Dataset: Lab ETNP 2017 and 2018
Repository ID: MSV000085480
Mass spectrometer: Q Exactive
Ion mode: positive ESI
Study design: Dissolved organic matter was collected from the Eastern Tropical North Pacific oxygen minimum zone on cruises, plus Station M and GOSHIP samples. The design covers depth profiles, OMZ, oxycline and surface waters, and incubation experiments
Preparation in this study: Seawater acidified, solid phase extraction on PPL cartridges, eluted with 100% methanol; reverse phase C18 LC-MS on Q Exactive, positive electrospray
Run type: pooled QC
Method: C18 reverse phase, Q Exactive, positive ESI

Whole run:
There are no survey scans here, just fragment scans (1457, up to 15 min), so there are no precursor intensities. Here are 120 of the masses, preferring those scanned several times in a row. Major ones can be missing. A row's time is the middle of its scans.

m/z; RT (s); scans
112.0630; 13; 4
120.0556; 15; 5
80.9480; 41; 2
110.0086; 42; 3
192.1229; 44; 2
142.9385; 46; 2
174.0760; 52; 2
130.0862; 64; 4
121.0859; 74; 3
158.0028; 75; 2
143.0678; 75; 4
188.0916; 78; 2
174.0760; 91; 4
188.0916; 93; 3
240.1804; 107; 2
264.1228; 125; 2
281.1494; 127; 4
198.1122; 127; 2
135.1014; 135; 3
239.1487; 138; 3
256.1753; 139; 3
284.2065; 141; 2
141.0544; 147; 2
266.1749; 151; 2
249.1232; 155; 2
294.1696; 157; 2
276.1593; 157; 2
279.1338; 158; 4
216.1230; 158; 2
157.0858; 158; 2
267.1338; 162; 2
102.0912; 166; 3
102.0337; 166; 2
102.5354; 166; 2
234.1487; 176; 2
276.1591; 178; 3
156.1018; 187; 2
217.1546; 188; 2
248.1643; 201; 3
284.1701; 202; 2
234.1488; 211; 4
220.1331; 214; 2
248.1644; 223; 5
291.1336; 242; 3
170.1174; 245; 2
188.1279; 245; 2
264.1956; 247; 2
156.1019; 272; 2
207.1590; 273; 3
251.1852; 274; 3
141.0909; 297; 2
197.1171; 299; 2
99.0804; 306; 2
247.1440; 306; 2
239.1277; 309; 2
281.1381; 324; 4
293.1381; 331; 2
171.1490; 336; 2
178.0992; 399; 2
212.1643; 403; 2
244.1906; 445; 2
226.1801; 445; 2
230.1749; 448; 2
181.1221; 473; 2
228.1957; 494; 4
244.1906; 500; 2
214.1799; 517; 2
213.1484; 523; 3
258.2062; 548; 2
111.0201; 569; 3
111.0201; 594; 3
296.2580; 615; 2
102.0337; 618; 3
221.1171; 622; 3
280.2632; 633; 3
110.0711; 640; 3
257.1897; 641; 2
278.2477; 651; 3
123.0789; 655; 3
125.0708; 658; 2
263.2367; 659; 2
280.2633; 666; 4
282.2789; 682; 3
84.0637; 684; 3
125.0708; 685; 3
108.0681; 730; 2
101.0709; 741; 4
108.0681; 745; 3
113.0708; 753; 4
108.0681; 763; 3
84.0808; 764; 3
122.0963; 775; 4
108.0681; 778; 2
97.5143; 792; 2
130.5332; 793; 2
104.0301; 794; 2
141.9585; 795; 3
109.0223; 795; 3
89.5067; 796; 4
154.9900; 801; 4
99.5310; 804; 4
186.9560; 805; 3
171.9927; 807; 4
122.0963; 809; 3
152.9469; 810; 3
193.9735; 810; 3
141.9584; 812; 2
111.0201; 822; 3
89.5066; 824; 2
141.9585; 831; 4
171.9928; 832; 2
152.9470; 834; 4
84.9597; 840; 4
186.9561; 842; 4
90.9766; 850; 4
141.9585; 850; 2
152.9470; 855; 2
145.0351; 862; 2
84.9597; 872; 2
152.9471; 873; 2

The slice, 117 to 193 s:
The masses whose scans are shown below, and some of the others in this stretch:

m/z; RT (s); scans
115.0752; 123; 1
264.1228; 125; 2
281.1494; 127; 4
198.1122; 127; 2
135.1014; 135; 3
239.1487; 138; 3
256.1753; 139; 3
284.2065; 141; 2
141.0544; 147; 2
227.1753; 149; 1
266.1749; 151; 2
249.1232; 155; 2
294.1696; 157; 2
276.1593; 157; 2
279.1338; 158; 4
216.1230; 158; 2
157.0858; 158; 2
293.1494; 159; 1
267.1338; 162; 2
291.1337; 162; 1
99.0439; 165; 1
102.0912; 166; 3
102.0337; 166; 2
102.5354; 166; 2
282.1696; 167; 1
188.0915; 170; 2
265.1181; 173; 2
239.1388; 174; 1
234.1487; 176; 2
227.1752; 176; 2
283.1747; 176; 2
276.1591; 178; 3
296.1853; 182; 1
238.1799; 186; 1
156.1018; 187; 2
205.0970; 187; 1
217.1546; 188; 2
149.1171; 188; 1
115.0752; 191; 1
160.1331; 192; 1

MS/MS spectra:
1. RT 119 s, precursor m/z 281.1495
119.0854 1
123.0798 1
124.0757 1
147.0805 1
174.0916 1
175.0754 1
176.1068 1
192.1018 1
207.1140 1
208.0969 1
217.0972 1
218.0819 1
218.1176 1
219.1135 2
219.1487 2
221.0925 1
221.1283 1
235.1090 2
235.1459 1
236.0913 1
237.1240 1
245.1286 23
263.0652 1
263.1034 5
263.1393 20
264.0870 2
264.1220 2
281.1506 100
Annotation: Composition C14H21N2O4+; not identified further.
Structure candidates for C14H20N2O4 [M+H]+, most likely first: 0.16 NCCCC(NC(Cc1ccccc1)C(=O)O)C(=O)O; 0.09 2,5-bis(propylamino)terephthalic acid, CCCNc1cc(C(=O)O)c(NCCC)cc1C(=O)O; 0.75 something else
Fragment ions: 147.0805 = C10H11O+; 192.1018 = C11H14NO2+ loss of C3H7NO2; 217.0972 = C12H13N2O2+; 218.0819 = C12H12NO3+; 218.1176 = C13H16NO2+ loss of CH5NO2; 219.1135 = C12H15N2O2+ loss of C2H6O2; 219.1487 = C13H19N2O+ loss of CH2O3; 221.0925 = C11H13N2O3+ loss of C3H8O; 236.0913 = C12H14NO4+ loss of C2H7N; 245.1286 = C14H17N2O2+ loss of 2 H2O; 263.1393 = C14H19N2O3+ loss of H2O; 264.1220 = C14H18NO4+ loss of NH3; 281.1506 = C14H21N2O4+ (precursor)

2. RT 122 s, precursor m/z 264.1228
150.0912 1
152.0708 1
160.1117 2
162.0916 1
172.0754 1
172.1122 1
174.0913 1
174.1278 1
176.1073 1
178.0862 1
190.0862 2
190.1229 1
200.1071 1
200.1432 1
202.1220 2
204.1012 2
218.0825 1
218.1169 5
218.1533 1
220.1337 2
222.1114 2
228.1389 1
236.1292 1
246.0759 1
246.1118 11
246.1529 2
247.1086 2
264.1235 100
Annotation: C14H18NO4+; most likely C14H17NO4 as [M+H]+. No structure assigned.
Fragment ions: 150.0912 = C9H12NO+; 152.0708 = C8H10NO2+; 160.1117 = C11H14N+; 162.0916 = C10H12NO+; 172.0754 = C11H10NO+ loss of C3H8O3; 172.1122 = C12H14N+ loss of C2H4O4; 174.0913 = C11H12NO+ loss of C3H6O3; 174.1278 = C12H16N+ loss of C2H2O4; 176.1073 = C11H14NO+ loss of C3H4O3; 178.0862 = C10H12NO2+ loss of C4H6O2; 190.0862 = C11H12NO2+ loss of C3H6O2; 190.1229 = C12H16NO+ loss of C2H2O3; 200.1071 = C13H14NO+ loss of CH2O2 + H2O; 202.1220 = C13H16NO+ loss of CH2O3; 204.1012 = C12H14NO2+ loss of C2H4O2; 218.1169 = C13H16NO2+ loss of CH2O2; 220.1337 = C13H18NO2+ loss of CO2; 246.1118 = C14H16NO3+ loss of H2O; 264.1235 = C14H18NO4+ (precursor)

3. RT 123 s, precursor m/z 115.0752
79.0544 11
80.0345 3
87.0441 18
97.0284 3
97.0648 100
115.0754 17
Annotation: C6H11O2+; most likely C6H10O2 as [M+H]+. No structure assigned.
Structure candidates for C6H10O2 [M+H]+, most likely first: 0.19 3-hexenoic acid, CCC=CCC(=O)O; 0.06 5-Hexanolide, CC1CCCC(=O)O1; 0.06 Hexane-2,5-dione, CC(=O)CCC(C)=O; 0.05 4-Methyl-2-pentenoic acid, CC(C)C=CC(=O)O; 0.04 Cyclopentanecarboxylic acid, O=C(O)C1CCCC1; 0.60 something else
Fragment ions: 79.0544 = C6H7+ loss of 2 H2O; 87.0441 = C4H7O2+ loss of C2H4; 97.0648 = C6H9O+ loss of H2O; 115.0754 = C6H11O2+ (precursor)

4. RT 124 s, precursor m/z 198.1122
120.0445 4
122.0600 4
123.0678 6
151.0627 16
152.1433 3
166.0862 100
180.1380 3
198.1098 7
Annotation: C10H16NO3+; most likely C10H15NO3 as [M+H]+. No structure assigned.
Fragment ions: 120.0445 = C7H6NO+; 151.0627 = C8H9NO2+•; 166.0862 = C9H12NO2+ loss of CH4O

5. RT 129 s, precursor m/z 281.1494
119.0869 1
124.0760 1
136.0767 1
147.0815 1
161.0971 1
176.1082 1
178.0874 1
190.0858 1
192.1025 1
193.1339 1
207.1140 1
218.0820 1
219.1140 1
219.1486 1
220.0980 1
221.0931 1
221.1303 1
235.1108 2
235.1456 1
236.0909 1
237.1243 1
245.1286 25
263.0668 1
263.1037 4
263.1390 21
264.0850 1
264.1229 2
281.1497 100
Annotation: Elutes with scan 2, and the two masses fit one molecule, C14H17NO4, as [M+H]+ there and [M+NH4]+ here. So this ion is probably C14H21N2O4+.
Structure candidates for C14H20N2O4 [M+H]+, most likely first: 0.16 NCCCC(NC(Cc1ccccc1)C(=O)O)C(=O)O; 0.09 2,5-bis(propylamino)terephthalic acid, CCCNc1cc(C(=O)O)c(NCCC)cc1C(=O)O; 0.75 something else
Fragment ions: 190.0858 = C11H12NO2+ loss of C3H9NO2; 236.0909 = C12H14NO4+ loss of C2H7N; 245.1286 = C14H17N2O2+ loss of 2 H2O; 263.1390 = C14H19N2O3+ loss of H2O; 264.1229 = C14H18NO4+ loss of NH3; 281.1497 = C14H21N2O4+ (precursor)

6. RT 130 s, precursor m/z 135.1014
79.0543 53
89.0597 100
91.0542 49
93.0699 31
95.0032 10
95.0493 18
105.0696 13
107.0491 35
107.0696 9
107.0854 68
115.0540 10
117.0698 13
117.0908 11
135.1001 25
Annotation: Tentatively 2-(2-Ethoxyethoxy)ethanol, CCOCCOCCO (C6H14O3, [M+H]+).

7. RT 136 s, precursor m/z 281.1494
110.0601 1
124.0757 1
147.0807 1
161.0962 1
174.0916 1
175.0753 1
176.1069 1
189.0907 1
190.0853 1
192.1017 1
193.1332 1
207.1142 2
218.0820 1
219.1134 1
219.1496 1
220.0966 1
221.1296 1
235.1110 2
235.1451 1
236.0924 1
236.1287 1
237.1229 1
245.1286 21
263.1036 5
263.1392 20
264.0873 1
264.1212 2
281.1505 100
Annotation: This mass peaks at the same time as that of scan 2, and together they fit one molecule, C14H17NO4, as [M+H]+ there and [M+NH4]+ here. That would make the ion C14H21N2O4+.
Structure candidates for C14H20N2O4 [M+H]+, most likely first: 0.16 NCCCC(NC(Cc1ccccc1)C(=O)O)C(=O)O; 0.09 2,5-bis(propylamino)terephthalic acid, CCCNc1cc(C(=O)O)c(NCCC)cc1C(=O)O; 0.75 something else
Fragment ions: 124.0757 = C7H10NO+; 147.0807 = C10H11O+; 161.0962 = C11H13O+; 174.0916 = C11H12NO+; 175.0753 = C11H11O2+; 176.1069 = C11H14NO+; 190.0853 = C11H12NO2+ loss of C3H9NO2; 192.1017 = C11H14NO2+ loss of C3H7NO2; 193.1332 = C11H17N2O+ loss of C3H4O3; 218.0820 = C12H12NO3+; 219.1134 = C12H15N2O2+ loss of C2H6O2; 235.1451 = C13H19N2O2+ loss of CH2O2; 236.0924 = C12H14NO4+ loss of C2H7N; 236.1287 = C13H18NO3+ loss of CH3NO; 237.1229 = C12H17N2O3+ loss of C2H4O; 245.1286 = C14H17N2O2+ loss of 2 H2O; 263.1392 = C14H19N2O3+ loss of H2O; 281.1505 = C14H21N2O4+ (precursor)

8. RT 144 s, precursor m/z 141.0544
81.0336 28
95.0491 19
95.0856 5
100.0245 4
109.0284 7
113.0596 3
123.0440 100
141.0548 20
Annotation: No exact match. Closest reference: Terrein, CCCC1CC(=O)C(=O)C1=O ([M+H]+ 155.0703), shifted by -14.0157 (-CH2). So [M+H]+ of C7H8O3. Treat the relationship as a lead only.
Fragment ions: 81.0336 = C5H5O+ loss of C2H4O2; 95.0491 = C6H7O+ loss of CH2O2; 113.0596 = C6H9O2+ loss of CO; 123.0440 = C7H7O2+ loss of H2O; 141.0548 = C7H9O3+ (precursor)

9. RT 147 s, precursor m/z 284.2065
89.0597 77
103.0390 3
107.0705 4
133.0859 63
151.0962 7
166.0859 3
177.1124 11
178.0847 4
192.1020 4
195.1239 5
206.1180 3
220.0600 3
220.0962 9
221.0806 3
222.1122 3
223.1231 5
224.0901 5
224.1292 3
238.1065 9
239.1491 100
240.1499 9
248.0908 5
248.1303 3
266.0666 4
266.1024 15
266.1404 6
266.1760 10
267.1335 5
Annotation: C12H30NO6+; most likely C12H26O6 as [M+NH4]+. No structure assigned.
Structure candidates for C12H26O6 [M+NH4]+, most likely first: 0.41 3,6,9,12,15-Pentaoxaheptadecan-1-ol, CCOCCOCCOCCOCCOCCO; 0.59 something else
Fragment ions: 89.0597 = C4H9O2+; 133.0859 = C6H13O3+; 151.0962 = C6H15O4+; 239.1491 = C10H23O6+ loss of C2H7N

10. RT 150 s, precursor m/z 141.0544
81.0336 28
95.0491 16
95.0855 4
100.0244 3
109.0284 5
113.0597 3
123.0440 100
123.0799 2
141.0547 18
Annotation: C7H9O3+; most likely C7H8O3 as [M+H]+. No structure assigned.
Structure candidates for C7H8O3 [M+H]+, most likely first: 0.07 2-(2-oxopropyl)-2H-furan-5-one, CC(=O)CC1C=CC(=O)O1; 0.05 4-(2-oxopropyl)-2H-furan-5-one, CC(=O)CC1=CCOC1=O; 0.04 1-acetyl-3-oxabicyclo[3.1.0]hexan-2-one, CC(=O)C12CC1COC2=O; 0.03 5-acetyl-5-methylfuran-2-one, CC(=O)C1(C)C=CC(=O)O1; 0.03 4-acetyl-2,3-dihydropyran-6-one, CC(=O)C1=CC(=O)OCC1; 0.78 something else
Fragment ions: 81.0336 = C5H5O+ loss of C2H4O2; 95.0491 = C6H7O+ loss of CH2O2; 109.0284 = C6H5O2+ loss of CH4O; 123.0440 = C7H7O2+ loss of H2O; 141.0547 = C7H9O3+ (precursor)

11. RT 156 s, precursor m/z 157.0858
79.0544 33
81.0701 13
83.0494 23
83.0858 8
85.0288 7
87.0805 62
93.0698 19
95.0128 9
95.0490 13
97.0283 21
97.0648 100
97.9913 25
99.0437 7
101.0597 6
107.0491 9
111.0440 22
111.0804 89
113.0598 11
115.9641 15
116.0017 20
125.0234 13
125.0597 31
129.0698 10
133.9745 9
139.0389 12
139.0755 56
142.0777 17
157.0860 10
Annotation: Composition C8H13O3+; not identified further.
Fragment ions: 79.0544 = C6H7+ loss of C2H6O3; 81.0701 = C6H9+ loss of C2H4O3; 83.0494 = C5H7O+ loss of C3H6O2; 83.0858 = C6H11+ loss of C2H2O3; 85.0288 = C4H5O2+ loss of C4H8O; 87.0805 = C5H11O+ loss of C3H2O2; 93.0698 = C7H9+ loss of CH2O2 + H2O; 95.0128 = C5H3O2+; 95.0490 = C6H7O+ loss of C2H6O2; 97.0283 = C5H5O2+ loss of C3H8O; 97.0648 = C6H9O+ loss of C2H4O2; 99.0437 = C5H7O2+ loss of C3H6O; 101.0597 = C5H9O2+ loss of C3H4O; 107.0491 = C7H7O+; 111.0440 = C6H7O2+ loss of C2H6O; 111.0804 = C7H11O+ loss of CH2O2; 113.0598 = C6H9O2+ loss of C2H4O; 125.0597 = C7H9O2+ loss of CH4O; 139.0755 = C8H11O2+ loss of H2O; 157.0860 = C8H13O3+ (precursor)

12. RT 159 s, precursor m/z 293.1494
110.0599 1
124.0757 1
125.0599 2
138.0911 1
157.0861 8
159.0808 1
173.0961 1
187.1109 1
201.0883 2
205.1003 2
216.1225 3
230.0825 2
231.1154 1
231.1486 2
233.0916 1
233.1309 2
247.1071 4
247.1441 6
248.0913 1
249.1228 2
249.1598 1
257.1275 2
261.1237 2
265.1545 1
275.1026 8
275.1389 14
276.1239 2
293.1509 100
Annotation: Composition C15H21N2O4+; not identified further.
Fragment ions: 110.0599 = C6H8NO+; 124.0757 = C7H10NO+; 125.0599 = C7H9O2+; 138.0911 = C8H12NO+; 157.0861 = C8H13O3+; 159.0808 = C11H11O+; 173.0961 = C12H13O+; 187.1109 = C13H15O+; 216.1225 = C10H18NO4+ loss of C5H3N; 231.1486 = C14H19N2O+ loss of CH2O3; 233.0916 = C12H13N2O3+ loss of C3H8O; 247.1071 = C13H15N2O3+ loss of C2H6O; 247.1441 = C14H19N2O2+ loss of CH2O2; 248.0913 = C13H14NO4+ loss of C2H7N; 249.1228 = C13H17N2O3+ loss of C2H4O; 249.1598 = C14H21N2O2+ loss of CO2; 257.1275 = C15H17N2O2+ loss of 2 H2O; 261.1237 = C14H17N2O3+ loss of CH4O; 265.1545 = C14H21N2O3+ loss of CO; 275.1389 = C15H19N2O3+ loss of H2O; 276.1239 = C15H18NO4+ loss of NH3; 293.1509 = C15H21N2O4+ (precursor)

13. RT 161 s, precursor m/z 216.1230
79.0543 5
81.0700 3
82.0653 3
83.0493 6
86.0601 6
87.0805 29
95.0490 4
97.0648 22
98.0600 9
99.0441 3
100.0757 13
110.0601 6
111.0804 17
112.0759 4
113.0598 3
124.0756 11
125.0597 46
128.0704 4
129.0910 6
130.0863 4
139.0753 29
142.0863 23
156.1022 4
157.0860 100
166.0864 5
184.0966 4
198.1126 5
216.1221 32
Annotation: Composition C10H18NO4+; not identified further.
Fragment ions: 79.0543 = C6H7+; 83.0493 = C5H7O+; 86.0601 = C4H8NO+; 87.0805 = C5H11O+; 97.0648 = C6H9O+; 98.0600 = C5H8NO+; 100.0757 = C5H10NO+; 110.0601 = C6H8NO+; 111.0804 = C7H11O+; 124.0756 = C7H10NO+ loss of C3H8O3; 125.0597 = C7H9O2+ loss of C3H9NO2; 128.0704 = C6H10NO2+ loss of C4H8O2; 129.0910 = C7H13O2+ loss of C3H5NO2; 139.0753 = C8H11O2+ loss of C2H7NO2; 142.0863 = C7H12NO2+ loss of C3H6O2; 157.0860 = C8H13O3+ loss of C2H5NO; 166.0864 = C9H12NO2+; 198.1126 = C10H16NO3+ loss of H2O; 216.1221 = C10H18NO4+ (precursor)

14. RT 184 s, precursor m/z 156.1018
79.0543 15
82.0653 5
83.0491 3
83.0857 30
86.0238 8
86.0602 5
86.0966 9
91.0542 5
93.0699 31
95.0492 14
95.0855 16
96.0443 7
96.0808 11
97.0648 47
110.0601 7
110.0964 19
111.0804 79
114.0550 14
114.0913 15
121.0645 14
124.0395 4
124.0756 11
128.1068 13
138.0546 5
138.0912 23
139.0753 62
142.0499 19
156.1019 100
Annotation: Composition C8H14NO2+; not identified further.
Fragment ions: 79.0543 = C6H7+ loss of C2H7NO2; 82.0653 = C5H8N+ loss of C3H6O2; 83.0491 = C5H7O+ loss of C3H7NO; 83.0857 = C6H11+ loss of C2H3NO2; 86.0238 = C3H4NO2+ loss of C5H10; 86.0602 = C4H8NO+ loss of C4H6O; 86.0966 = C5H12N+ loss of C3H2O2; 91.0542 = C7H7+; 93.0699 = C7H9+ loss of CH5NO2; 95.0492 = C6H7O+ loss of C2H7NO; 95.0855 = C7H11+ loss of CH3NO2; 96.0443 = C5H6NO+ loss of C3H8O; 96.0808 = C6H10N+ loss of C2H4O2; 97.0648 = C6H9O+ loss of C2H5NO; 110.0601 = C6H8NO+ loss of C2H6O; 110.0964 = C7H12N+ loss of CH2O2; 111.0804 = C7H11O+ loss of CH3NO; 114.0550 = C5H8NO2+ loss of C3H6; 114.0913 = C6H12NO+ loss of C2H2O; 121.0645 = C8H9O+ loss of H2O + NH3; 124.0756 = C7H10NO+ loss of CH4O; 128.1068 = C7H14NO+ loss of CO; 138.0912 = C8H12NO+ loss of H2O; 139.0753 = C8H11O2+ loss of NH3; 156.1019 = C8H14NO2+ (precursor)

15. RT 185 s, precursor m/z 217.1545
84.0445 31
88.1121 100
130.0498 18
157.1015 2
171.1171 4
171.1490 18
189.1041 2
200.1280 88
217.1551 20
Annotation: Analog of Theanine (CCNC(=O)CCC(N)C(=O)O); mass difference +42.0470, +C3H6. So [M+H]+ of C10H20N2O3. The formula is firmer than the structure.
Fragment ions: 84.0445 = C4H6NO+; 88.1121 = C5H14N+; 130.0498 = C5H8NO3+ loss of C5H13N; 171.1490 = C9H19N2O+ loss of CH2O2; 200.1280 = C10H18NO3+ loss of NH3; 217.1551 = C10H21N2O3+ (precursor)

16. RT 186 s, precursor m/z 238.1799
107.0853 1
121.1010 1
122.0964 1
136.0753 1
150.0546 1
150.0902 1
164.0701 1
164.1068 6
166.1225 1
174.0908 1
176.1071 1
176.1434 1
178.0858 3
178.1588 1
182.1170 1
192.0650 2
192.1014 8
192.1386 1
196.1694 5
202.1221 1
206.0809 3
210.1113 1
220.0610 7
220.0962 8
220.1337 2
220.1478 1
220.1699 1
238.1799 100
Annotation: Tentative composition C14H24NO2+. This scan alone may not settle the call.

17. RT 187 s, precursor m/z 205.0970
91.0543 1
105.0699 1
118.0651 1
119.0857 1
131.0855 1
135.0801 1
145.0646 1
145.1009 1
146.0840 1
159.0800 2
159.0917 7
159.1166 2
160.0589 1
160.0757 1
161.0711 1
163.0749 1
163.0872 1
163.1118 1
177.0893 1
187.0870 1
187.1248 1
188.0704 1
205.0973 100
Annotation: Composition C11H13N2O2+; not identified further.
Structure candidates for C11H12N2O2 [M+H]+, most likely first: 0.31 Tryptophan, NC(Cc1c[nH]c2ccccc12)C(=O)O; 0.04 Banegasine, Nc1ccccc1C1=CNC(C(=O)O)C1; 0.65 something else
Fragment ions: 91.0543 = C7H7+; 105.0699 = C8H9+; 118.0651 = C8H8N+ loss of C3H5NO2; 119.0857 = C9H11+ loss of C2H2N2O2; 131.0855 = C10H11+ loss of CH2N2O2; 135.0801 = C9H11O+ loss of C2H2N2O; 145.0646 = C10H9O+ loss of CH4N2O; 159.0917 = C10H11N2+ loss of CH2O2; 160.0757 = C10H10NO+ loss of CH3NO; 161.0711 = C9H9N2O+ loss of C2H4O; 163.0749 = C10H11O2+ loss of CH2N2; 163.0872 = C9H11N2O+ loss of C2H2O; 187.0870 = C11H11N2O+ loss of H2O; 188.0704 = C11H10NO2+ loss of NH3; 205.0973 = C11H13N2O2+ (precursor)

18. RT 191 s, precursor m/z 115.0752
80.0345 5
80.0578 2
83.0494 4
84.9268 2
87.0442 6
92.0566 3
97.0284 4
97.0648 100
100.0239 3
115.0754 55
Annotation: C6H11O2+; most likely C6H10O2 as [M+H]+. No structure assigned.
Structure candidates for C6H10O2 [M+H]+, most likely first: 0.19 3-hexenoic acid, CCC=CCC(=O)O; 0.06 5-Hexanolide, CC1CCCC(=O)O1; 0.06 Hexane-2,5-dione, CC(=O)CCC(C)=O; 0.05 4-Methyl-2-pentenoic acid, CC(C)C=CC(=O)O; 0.04 Cyclopentanecarboxylic acid, O=C(O)C1CCCC1; 0.60 something else
Fragment ions: 83.0494 = C5H7O+ loss of CH4O; 87.0442 = C4H7O2+ loss of C2H4; 97.0648 = C6H9O+ loss of H2O; 115.0754 = C6H11O2+ (precursor)

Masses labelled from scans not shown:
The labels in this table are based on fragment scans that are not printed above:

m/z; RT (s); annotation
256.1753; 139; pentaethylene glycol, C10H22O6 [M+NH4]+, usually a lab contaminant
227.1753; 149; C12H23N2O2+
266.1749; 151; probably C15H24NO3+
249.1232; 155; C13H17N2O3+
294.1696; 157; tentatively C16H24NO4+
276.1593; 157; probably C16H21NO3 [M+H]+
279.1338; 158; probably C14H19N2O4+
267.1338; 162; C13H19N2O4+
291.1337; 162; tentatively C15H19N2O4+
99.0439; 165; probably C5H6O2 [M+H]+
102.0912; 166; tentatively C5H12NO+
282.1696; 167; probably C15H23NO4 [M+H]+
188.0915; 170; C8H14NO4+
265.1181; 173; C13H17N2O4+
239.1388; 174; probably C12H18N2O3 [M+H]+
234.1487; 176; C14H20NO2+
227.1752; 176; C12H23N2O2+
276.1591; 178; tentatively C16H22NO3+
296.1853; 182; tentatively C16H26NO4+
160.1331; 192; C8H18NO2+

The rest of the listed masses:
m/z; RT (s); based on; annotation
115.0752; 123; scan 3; probably C6H10O2 [M+H]+
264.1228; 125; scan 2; probably C14H17NO4 [M+H]+
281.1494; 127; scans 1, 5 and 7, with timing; probably [M+NH4]+ of the molecule that gives 264.1228 (C14H17NO4)
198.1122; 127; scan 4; probably C10H15NO3 [M+H]+
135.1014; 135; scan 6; tentatively 2-(2-Ethoxyethoxy)ethanol, C6H14O3 [M+H]+, usually a lab contaminant
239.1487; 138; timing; probably [M+H]+ of the molecule that gives 256.1753 (pentaethylene glycol), usually a lab contaminant
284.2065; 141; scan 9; probably C12H26O6 [M+NH4]+
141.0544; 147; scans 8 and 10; probably C7H8O3 [M+H]+
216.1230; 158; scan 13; C10H18NO4+
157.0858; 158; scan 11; C8H13O3+
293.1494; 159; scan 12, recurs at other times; C15H21N2O4+ (perhaps background, or a peak's tail)
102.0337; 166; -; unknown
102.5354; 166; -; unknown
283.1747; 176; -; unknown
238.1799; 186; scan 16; tentatively C14H24NO2+
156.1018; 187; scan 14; C8H14NO2+
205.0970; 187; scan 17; C11H13N2O2+
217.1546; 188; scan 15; probably C10H20N2O3 [M+H]+
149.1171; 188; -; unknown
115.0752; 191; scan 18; probably C6H10O2 [M+H]+

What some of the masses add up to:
- At 125 s, 2 masses probably come from one molecule, C14H17NO4: 264.1228 [M+H]+ and 281.1494 [M+NH4]+.
- At 139 s, 2 masses probably come from one molecule, pentaethylene glycol (C10H22O6), usually a lab contaminant: 256.1753 [M+NH4]+ and 239.1487 [M+H]+.